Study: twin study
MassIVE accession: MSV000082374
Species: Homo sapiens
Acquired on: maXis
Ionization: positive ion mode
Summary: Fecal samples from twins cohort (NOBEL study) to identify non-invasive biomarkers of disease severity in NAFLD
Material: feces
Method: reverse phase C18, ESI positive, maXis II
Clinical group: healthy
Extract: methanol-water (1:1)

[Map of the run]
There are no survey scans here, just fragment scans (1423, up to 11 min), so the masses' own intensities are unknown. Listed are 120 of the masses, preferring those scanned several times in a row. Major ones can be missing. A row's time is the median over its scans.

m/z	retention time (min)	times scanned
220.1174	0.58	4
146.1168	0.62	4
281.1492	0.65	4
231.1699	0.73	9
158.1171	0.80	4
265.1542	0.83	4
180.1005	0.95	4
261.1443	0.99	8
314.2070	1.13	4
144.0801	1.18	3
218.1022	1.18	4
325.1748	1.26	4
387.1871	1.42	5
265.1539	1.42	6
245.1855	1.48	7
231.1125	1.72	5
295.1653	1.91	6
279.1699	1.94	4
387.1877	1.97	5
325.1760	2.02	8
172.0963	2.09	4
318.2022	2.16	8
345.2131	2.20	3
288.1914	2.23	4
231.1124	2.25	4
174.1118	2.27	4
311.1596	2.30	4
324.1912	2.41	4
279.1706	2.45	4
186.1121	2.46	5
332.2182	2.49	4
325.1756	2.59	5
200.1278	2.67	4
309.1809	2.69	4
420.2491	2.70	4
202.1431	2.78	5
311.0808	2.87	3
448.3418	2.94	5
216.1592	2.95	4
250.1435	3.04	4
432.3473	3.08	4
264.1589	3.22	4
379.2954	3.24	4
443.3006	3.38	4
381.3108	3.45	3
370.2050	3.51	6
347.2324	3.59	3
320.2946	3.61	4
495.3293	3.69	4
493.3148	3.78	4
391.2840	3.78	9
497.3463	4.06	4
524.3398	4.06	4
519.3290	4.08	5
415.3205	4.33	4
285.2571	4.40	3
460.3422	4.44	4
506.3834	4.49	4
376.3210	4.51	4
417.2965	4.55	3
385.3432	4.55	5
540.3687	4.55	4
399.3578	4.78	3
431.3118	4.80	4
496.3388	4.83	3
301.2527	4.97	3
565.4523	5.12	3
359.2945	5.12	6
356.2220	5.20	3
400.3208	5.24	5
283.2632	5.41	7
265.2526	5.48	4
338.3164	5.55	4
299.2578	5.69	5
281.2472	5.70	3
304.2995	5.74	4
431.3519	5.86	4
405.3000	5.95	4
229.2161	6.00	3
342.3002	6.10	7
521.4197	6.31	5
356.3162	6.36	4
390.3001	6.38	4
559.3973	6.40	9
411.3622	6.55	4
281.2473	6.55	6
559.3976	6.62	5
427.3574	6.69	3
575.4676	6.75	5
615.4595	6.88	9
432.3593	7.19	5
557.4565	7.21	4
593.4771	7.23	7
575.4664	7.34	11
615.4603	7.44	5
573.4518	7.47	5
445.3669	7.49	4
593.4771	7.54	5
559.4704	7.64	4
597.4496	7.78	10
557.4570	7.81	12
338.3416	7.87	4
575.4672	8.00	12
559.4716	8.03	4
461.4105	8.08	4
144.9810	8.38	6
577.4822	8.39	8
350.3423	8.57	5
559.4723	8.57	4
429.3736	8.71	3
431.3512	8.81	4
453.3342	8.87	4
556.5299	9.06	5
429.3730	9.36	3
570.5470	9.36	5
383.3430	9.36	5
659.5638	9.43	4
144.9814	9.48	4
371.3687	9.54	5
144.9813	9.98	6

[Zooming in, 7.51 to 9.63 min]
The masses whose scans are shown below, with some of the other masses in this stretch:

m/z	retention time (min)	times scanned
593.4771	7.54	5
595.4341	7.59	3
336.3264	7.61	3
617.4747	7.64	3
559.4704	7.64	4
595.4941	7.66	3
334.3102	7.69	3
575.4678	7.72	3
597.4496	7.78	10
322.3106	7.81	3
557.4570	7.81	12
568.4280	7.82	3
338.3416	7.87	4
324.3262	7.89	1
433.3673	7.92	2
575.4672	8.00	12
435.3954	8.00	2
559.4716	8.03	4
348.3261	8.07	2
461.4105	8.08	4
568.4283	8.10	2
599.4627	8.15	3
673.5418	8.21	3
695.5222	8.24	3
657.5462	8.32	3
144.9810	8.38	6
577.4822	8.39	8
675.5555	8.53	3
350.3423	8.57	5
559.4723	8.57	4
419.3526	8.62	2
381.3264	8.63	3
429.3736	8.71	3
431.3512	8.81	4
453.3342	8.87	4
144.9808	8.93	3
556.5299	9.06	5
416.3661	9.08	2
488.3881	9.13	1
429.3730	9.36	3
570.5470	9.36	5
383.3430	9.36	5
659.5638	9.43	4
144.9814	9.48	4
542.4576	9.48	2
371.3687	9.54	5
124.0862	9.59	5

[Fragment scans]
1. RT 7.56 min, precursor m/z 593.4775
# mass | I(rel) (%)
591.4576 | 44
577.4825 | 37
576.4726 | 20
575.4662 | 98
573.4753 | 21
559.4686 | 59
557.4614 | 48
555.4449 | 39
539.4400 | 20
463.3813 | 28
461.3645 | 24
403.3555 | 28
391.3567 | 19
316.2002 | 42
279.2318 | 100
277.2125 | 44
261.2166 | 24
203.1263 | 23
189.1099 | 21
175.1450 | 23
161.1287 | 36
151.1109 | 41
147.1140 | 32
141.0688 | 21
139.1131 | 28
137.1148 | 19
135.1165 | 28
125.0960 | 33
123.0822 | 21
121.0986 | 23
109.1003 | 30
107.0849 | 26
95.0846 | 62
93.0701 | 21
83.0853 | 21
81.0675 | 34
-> Ion formula probably C36H65O6+.

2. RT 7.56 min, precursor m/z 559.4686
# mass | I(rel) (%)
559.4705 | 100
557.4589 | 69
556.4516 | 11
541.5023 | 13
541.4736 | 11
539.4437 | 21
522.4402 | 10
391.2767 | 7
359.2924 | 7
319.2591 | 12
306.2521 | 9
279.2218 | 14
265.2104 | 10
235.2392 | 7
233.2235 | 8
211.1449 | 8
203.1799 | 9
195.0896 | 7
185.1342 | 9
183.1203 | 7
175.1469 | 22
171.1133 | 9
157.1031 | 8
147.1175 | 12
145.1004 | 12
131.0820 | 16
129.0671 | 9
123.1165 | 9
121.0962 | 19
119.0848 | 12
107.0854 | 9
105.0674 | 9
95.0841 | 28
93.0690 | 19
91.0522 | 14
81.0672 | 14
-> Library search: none. No confident formula. By mass alone: 145.1004 C11H13+, 123.1165 C9H15+, 121.0962 C4H13N2O2+, 119.0848 C9H11+, 107.0854 C8H11+, 93.0690 C7H9+.

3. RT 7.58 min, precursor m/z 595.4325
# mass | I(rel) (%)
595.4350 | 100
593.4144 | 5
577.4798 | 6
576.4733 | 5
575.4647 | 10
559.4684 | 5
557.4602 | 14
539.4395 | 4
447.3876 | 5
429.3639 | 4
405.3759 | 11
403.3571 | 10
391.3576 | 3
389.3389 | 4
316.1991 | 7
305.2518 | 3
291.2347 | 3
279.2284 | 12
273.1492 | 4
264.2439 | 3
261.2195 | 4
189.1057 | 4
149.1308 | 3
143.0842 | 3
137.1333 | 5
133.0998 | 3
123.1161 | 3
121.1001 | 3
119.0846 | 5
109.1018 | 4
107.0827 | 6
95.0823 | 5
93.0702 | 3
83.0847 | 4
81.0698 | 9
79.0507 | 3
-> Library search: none. No confident formula. By mass alone: 143.0842 C11H11+, 133.0998 C10H13+, 123.1161 C9H15+, 121.1001 C9H13+, 119.0846 C9H11+, 83.0847 C6H11+, 81.0698 C6H9+.

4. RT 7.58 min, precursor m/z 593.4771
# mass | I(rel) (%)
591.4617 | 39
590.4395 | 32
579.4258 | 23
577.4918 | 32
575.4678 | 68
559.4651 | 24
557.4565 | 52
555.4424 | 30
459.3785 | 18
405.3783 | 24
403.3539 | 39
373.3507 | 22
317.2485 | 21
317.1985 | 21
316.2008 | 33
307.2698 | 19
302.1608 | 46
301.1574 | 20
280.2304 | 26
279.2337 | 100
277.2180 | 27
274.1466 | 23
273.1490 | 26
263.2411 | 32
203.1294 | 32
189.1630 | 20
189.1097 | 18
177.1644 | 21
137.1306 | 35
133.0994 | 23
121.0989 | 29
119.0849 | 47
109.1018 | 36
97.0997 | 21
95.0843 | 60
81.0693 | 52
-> Ion formula probably C36H65O6+.

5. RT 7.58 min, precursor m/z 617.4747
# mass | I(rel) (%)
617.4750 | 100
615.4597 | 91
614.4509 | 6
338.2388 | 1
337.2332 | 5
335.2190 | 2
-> Ion formula probably C36H66NaO6+. This ion alone may not settle the call.

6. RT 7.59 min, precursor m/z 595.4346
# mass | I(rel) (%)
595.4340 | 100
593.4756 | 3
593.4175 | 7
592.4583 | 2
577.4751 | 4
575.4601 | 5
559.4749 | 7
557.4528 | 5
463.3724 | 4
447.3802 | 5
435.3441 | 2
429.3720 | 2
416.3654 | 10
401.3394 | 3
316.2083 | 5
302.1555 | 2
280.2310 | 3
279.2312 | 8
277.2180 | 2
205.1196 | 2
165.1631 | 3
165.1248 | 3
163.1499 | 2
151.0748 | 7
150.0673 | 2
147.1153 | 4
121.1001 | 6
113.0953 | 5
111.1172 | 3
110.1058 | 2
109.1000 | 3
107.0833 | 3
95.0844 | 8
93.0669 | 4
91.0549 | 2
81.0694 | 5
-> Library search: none. No confident formula. By mass alone: 165.1631 C12H21+, 151.0748 C9H11O2+, 121.1001 C9H13+, 113.0953 C7H13O+, 109.1000 C8H13+, 95.0844 C7H11+, 81.0694 C6H9+.

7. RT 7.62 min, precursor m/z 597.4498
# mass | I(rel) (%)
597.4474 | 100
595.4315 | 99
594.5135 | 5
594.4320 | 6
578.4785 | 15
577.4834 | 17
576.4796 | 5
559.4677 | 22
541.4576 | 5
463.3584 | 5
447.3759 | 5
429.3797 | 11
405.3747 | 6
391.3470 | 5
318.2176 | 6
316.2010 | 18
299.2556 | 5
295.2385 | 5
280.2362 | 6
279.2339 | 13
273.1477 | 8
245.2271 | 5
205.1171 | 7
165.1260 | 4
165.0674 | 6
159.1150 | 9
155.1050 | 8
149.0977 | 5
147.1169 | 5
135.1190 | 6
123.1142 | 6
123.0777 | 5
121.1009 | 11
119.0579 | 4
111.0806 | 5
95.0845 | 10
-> Ion formula probably C36H62NaO5+. This ion alone may not settle the call.

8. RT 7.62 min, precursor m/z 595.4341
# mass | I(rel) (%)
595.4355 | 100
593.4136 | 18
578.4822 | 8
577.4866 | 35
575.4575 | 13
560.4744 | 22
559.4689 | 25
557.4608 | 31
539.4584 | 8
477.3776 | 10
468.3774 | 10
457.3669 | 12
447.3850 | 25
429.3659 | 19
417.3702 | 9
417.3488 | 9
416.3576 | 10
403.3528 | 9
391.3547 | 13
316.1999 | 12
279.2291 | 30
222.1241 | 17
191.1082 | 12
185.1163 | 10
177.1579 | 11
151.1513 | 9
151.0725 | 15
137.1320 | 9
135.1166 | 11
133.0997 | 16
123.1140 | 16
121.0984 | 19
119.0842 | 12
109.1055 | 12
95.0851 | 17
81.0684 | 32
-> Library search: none. No confident formula. By mass alone: 137.1320 C10H17+, 95.0851 C7H11+.

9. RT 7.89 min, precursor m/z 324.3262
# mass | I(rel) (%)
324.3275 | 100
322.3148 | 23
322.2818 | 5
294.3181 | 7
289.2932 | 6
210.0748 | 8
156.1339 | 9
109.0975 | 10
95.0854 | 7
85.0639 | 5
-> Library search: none. No confident formula. By mass alone: 95.0854 C7H11+, 85.0639 C5H9O+.

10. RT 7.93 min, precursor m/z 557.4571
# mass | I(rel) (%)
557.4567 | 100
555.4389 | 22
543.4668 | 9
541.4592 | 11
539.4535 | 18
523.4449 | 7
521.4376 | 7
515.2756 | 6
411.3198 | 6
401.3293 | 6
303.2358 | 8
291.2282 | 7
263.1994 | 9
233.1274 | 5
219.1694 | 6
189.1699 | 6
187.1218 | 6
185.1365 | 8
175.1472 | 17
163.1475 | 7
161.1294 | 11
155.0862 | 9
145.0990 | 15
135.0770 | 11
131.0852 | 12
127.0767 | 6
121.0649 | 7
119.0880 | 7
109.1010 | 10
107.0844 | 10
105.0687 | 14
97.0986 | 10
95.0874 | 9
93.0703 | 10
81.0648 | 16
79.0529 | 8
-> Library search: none. No confident formula. By mass alone: 163.1475 C12H19+, 131.0852 C10H11+, 109.1010 C8H13+, 107.0844 C8H11+, 105.0687 C8H9+.

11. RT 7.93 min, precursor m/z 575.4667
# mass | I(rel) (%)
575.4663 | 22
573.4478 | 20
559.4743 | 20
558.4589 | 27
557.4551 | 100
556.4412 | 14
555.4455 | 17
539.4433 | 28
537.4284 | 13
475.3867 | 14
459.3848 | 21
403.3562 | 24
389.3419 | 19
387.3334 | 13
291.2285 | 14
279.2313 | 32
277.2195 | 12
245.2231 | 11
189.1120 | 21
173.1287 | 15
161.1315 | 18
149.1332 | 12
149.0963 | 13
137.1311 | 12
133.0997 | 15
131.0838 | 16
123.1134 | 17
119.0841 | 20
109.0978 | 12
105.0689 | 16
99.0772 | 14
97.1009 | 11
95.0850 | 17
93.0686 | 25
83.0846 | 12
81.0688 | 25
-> Ion formula probably C36H63O5+.

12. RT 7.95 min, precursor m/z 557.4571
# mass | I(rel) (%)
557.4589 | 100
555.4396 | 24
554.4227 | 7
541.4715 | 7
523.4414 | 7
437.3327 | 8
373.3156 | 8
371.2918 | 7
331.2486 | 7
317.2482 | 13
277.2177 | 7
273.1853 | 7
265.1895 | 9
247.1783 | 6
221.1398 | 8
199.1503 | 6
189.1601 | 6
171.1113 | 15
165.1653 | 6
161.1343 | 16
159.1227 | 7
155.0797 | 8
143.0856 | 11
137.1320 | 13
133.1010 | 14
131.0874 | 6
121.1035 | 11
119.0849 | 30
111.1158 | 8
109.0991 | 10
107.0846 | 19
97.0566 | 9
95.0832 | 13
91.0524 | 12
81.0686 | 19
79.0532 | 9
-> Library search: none. No confident formula. By mass alone: 159.1227 C6H15N4O+, 137.1320 C10H17+, 119.0849 C9H11+, 111.1158 C8H15+, 107.0846 C8H11+, 79.0532 C6H7+.

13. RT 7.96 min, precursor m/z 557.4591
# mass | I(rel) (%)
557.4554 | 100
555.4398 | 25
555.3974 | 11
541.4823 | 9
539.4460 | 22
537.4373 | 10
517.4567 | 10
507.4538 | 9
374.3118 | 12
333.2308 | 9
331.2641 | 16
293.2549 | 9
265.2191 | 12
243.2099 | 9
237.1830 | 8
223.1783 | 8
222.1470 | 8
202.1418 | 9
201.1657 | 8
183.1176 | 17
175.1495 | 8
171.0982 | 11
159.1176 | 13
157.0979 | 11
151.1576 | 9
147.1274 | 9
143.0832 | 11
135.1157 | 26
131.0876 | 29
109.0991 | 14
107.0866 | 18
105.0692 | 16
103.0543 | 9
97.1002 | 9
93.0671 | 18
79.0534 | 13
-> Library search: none. Formula candidates: C33H65O4S+ 0.42. Precursor loses H2O to 539.4460. By mass alone: 135.1157 C10H15+, 105.0692 C8H9+, 97.1002 C7H13+, 79.0534 C6H7+.

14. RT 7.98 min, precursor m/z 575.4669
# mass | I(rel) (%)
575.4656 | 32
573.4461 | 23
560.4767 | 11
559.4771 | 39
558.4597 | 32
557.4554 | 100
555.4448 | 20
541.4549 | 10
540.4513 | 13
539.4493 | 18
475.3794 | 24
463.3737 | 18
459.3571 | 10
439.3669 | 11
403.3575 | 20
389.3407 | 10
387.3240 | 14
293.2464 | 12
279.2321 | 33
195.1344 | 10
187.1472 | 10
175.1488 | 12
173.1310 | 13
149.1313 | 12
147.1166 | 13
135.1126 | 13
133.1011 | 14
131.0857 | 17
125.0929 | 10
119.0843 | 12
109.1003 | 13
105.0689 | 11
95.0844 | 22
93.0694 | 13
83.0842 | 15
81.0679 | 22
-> Ion formula probably C36H63O5+.

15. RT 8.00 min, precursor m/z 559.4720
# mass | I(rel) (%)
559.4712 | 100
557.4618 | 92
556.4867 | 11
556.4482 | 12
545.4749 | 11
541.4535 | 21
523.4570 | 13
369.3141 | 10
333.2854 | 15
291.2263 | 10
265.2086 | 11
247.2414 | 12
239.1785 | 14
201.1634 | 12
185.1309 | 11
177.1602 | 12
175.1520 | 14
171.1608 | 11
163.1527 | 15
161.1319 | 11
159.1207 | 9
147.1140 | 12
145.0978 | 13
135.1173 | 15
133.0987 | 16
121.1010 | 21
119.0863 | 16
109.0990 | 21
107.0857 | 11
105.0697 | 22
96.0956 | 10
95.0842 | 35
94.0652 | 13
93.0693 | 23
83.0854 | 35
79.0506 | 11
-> Ion formula probably C36H63O4+.

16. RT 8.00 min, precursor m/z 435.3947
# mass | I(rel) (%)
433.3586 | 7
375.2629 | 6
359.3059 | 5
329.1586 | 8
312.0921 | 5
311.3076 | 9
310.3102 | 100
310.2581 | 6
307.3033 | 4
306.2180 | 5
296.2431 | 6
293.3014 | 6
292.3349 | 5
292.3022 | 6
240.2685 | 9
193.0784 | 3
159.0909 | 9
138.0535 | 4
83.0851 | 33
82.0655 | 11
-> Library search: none. No confident formula. By mass alone: 159.0909 C10H11N2+, 83.0851 C6H11+.

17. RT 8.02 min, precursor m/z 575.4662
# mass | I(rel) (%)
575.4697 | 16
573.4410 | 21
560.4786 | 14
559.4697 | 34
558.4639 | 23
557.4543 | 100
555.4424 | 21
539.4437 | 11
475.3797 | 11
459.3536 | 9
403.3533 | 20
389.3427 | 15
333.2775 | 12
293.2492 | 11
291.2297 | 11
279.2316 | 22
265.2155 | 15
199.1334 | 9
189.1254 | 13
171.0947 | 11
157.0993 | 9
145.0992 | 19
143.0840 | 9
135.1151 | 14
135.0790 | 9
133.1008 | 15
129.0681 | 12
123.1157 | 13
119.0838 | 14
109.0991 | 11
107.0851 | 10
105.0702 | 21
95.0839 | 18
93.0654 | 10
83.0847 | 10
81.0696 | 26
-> Ion formula C36H63O5+; adduct and structure open. This scan alone may not settle the call. Confidence 0.90.
Peak assignments:
  575.4697 C36H63O5+ (precursor)
  557.4543 C36H61O4+ (loss of H2O)
  539.4437 C36H59O3+ (loss of 2 H2O)
  403.3533 C27H47O2+
  333.2775 C22H37O2+
  291.2297 C19H31O2+
  265.2155 C17H29O2+
  189.1254 C13H17O+
  157.0993 C12H13+
  143.0840 C11H11+
  135.1151 C10H15+
  135.0790 C9H11O+
  133.1008 C10H13+
  123.1157 C9H15+
  107.0851 C8H11+
  105.0702 C8H9+
  83.0847 C6H11+
  81.0696 C6H9+

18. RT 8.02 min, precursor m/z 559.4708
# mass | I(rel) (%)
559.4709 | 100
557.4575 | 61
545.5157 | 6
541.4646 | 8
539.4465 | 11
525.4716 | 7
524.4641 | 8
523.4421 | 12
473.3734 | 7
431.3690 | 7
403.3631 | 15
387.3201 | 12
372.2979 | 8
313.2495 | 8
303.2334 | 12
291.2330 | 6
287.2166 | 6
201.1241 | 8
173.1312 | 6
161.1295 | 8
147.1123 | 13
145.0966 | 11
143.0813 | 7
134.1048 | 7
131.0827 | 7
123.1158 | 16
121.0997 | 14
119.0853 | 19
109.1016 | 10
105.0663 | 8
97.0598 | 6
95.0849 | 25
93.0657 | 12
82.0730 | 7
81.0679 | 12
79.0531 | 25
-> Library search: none. No confident formula. By mass alone: 173.1312 C13H17+, 147.1123 C6H15N2O2+, 145.0966 C6H13N2O2+, 123.1158 C9H15+, 119.0853 C9H11+, 95.0849 C7H11+.

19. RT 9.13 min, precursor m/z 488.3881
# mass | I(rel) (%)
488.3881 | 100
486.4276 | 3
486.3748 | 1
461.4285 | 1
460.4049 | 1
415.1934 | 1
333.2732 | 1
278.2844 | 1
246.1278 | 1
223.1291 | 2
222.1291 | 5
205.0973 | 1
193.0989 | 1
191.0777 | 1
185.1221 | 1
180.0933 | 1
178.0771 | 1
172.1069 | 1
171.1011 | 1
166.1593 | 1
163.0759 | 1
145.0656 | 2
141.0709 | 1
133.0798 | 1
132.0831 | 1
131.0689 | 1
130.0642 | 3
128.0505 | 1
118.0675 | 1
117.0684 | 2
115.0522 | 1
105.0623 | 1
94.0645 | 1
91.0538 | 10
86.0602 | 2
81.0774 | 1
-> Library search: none. No confident formula. By mass alone: 172.1069 C7H14N3O2+, 171.1011 C9H15O3+, 130.0642 C9H8N+, 94.0645 C6H8N+, 91.0538 C7H7+. Commonly read as 130.0642 (indole methylene), 91.0538 (benzyl or tropylium), though other structures fit.

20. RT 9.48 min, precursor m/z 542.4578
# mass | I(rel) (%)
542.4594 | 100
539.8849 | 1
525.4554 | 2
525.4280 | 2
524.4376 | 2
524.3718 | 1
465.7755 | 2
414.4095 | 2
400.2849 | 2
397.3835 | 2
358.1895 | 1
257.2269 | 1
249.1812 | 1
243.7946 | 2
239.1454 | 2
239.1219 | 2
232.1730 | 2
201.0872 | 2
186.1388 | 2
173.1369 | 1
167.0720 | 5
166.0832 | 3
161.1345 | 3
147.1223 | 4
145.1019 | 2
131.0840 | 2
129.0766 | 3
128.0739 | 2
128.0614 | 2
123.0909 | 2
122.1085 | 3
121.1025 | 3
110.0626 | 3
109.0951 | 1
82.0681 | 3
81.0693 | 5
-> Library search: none. No confident formula. Precursor loses NH3 to 525.4280. By mass alone: 123.0909 C7H11N2+, 81.0693 C6H9+.

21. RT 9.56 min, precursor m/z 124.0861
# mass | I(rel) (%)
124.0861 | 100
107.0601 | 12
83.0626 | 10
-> Ion formula C6H10N3+; adduct and structure open. Confidence 0.99.
Peak assignments:
  124.0861 C6H10N3+ (precursor)
  107.0601 C6H7N2+ (loss of NH3)

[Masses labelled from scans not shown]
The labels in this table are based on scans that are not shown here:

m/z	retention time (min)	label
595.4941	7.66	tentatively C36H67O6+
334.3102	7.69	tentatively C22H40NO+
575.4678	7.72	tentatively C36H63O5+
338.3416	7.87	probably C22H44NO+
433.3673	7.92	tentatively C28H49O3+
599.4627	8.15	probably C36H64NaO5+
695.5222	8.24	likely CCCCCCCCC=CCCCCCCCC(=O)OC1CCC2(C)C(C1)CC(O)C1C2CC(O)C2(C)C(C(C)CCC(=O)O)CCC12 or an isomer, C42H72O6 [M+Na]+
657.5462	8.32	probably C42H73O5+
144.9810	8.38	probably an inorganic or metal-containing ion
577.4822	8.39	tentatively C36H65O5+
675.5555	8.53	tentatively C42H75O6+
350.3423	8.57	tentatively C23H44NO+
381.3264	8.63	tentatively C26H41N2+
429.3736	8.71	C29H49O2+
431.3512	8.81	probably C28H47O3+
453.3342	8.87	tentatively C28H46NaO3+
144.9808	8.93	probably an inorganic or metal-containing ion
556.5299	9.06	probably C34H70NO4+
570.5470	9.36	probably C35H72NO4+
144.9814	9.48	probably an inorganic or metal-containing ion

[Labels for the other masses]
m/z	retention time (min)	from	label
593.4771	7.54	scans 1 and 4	tentatively C36H65O6+
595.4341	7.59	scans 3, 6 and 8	not assigned
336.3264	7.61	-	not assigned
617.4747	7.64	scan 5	tentatively C36H66NaO6+
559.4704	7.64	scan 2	not assigned
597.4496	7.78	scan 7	tentatively C36H62NaO5+
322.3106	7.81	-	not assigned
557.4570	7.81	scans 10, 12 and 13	not assigned
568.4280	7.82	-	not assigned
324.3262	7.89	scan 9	not assigned
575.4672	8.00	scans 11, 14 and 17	tentatively C36H63O5+
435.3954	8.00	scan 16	not assigned
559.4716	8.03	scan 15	tentatively C36H63O4+
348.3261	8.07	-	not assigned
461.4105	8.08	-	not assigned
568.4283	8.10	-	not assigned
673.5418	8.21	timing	probably [M+H]+ of the molecule that gives 695.5222 (C42H72O6)
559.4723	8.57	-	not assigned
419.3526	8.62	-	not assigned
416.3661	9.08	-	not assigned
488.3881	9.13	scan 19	not assigned
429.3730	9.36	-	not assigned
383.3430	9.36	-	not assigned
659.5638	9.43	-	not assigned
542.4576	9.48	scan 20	not assigned
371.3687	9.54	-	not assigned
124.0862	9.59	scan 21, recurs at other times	C6H10N3+ (perhaps background, or a peak's tail)

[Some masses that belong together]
- At 8.24 min, 2 masses probably come from one molecule, likely CCCCCCCCC=CCCCCCCCC(=O)OC1CCC2(C)C(C1)CC(O)C1C2CC(O)C2(C)C(C(C)CCC(=O)O)CCC12 or an isomer (C42H72O6): 695.5222 [M+Na]+ and 673.5418 [M+H]+.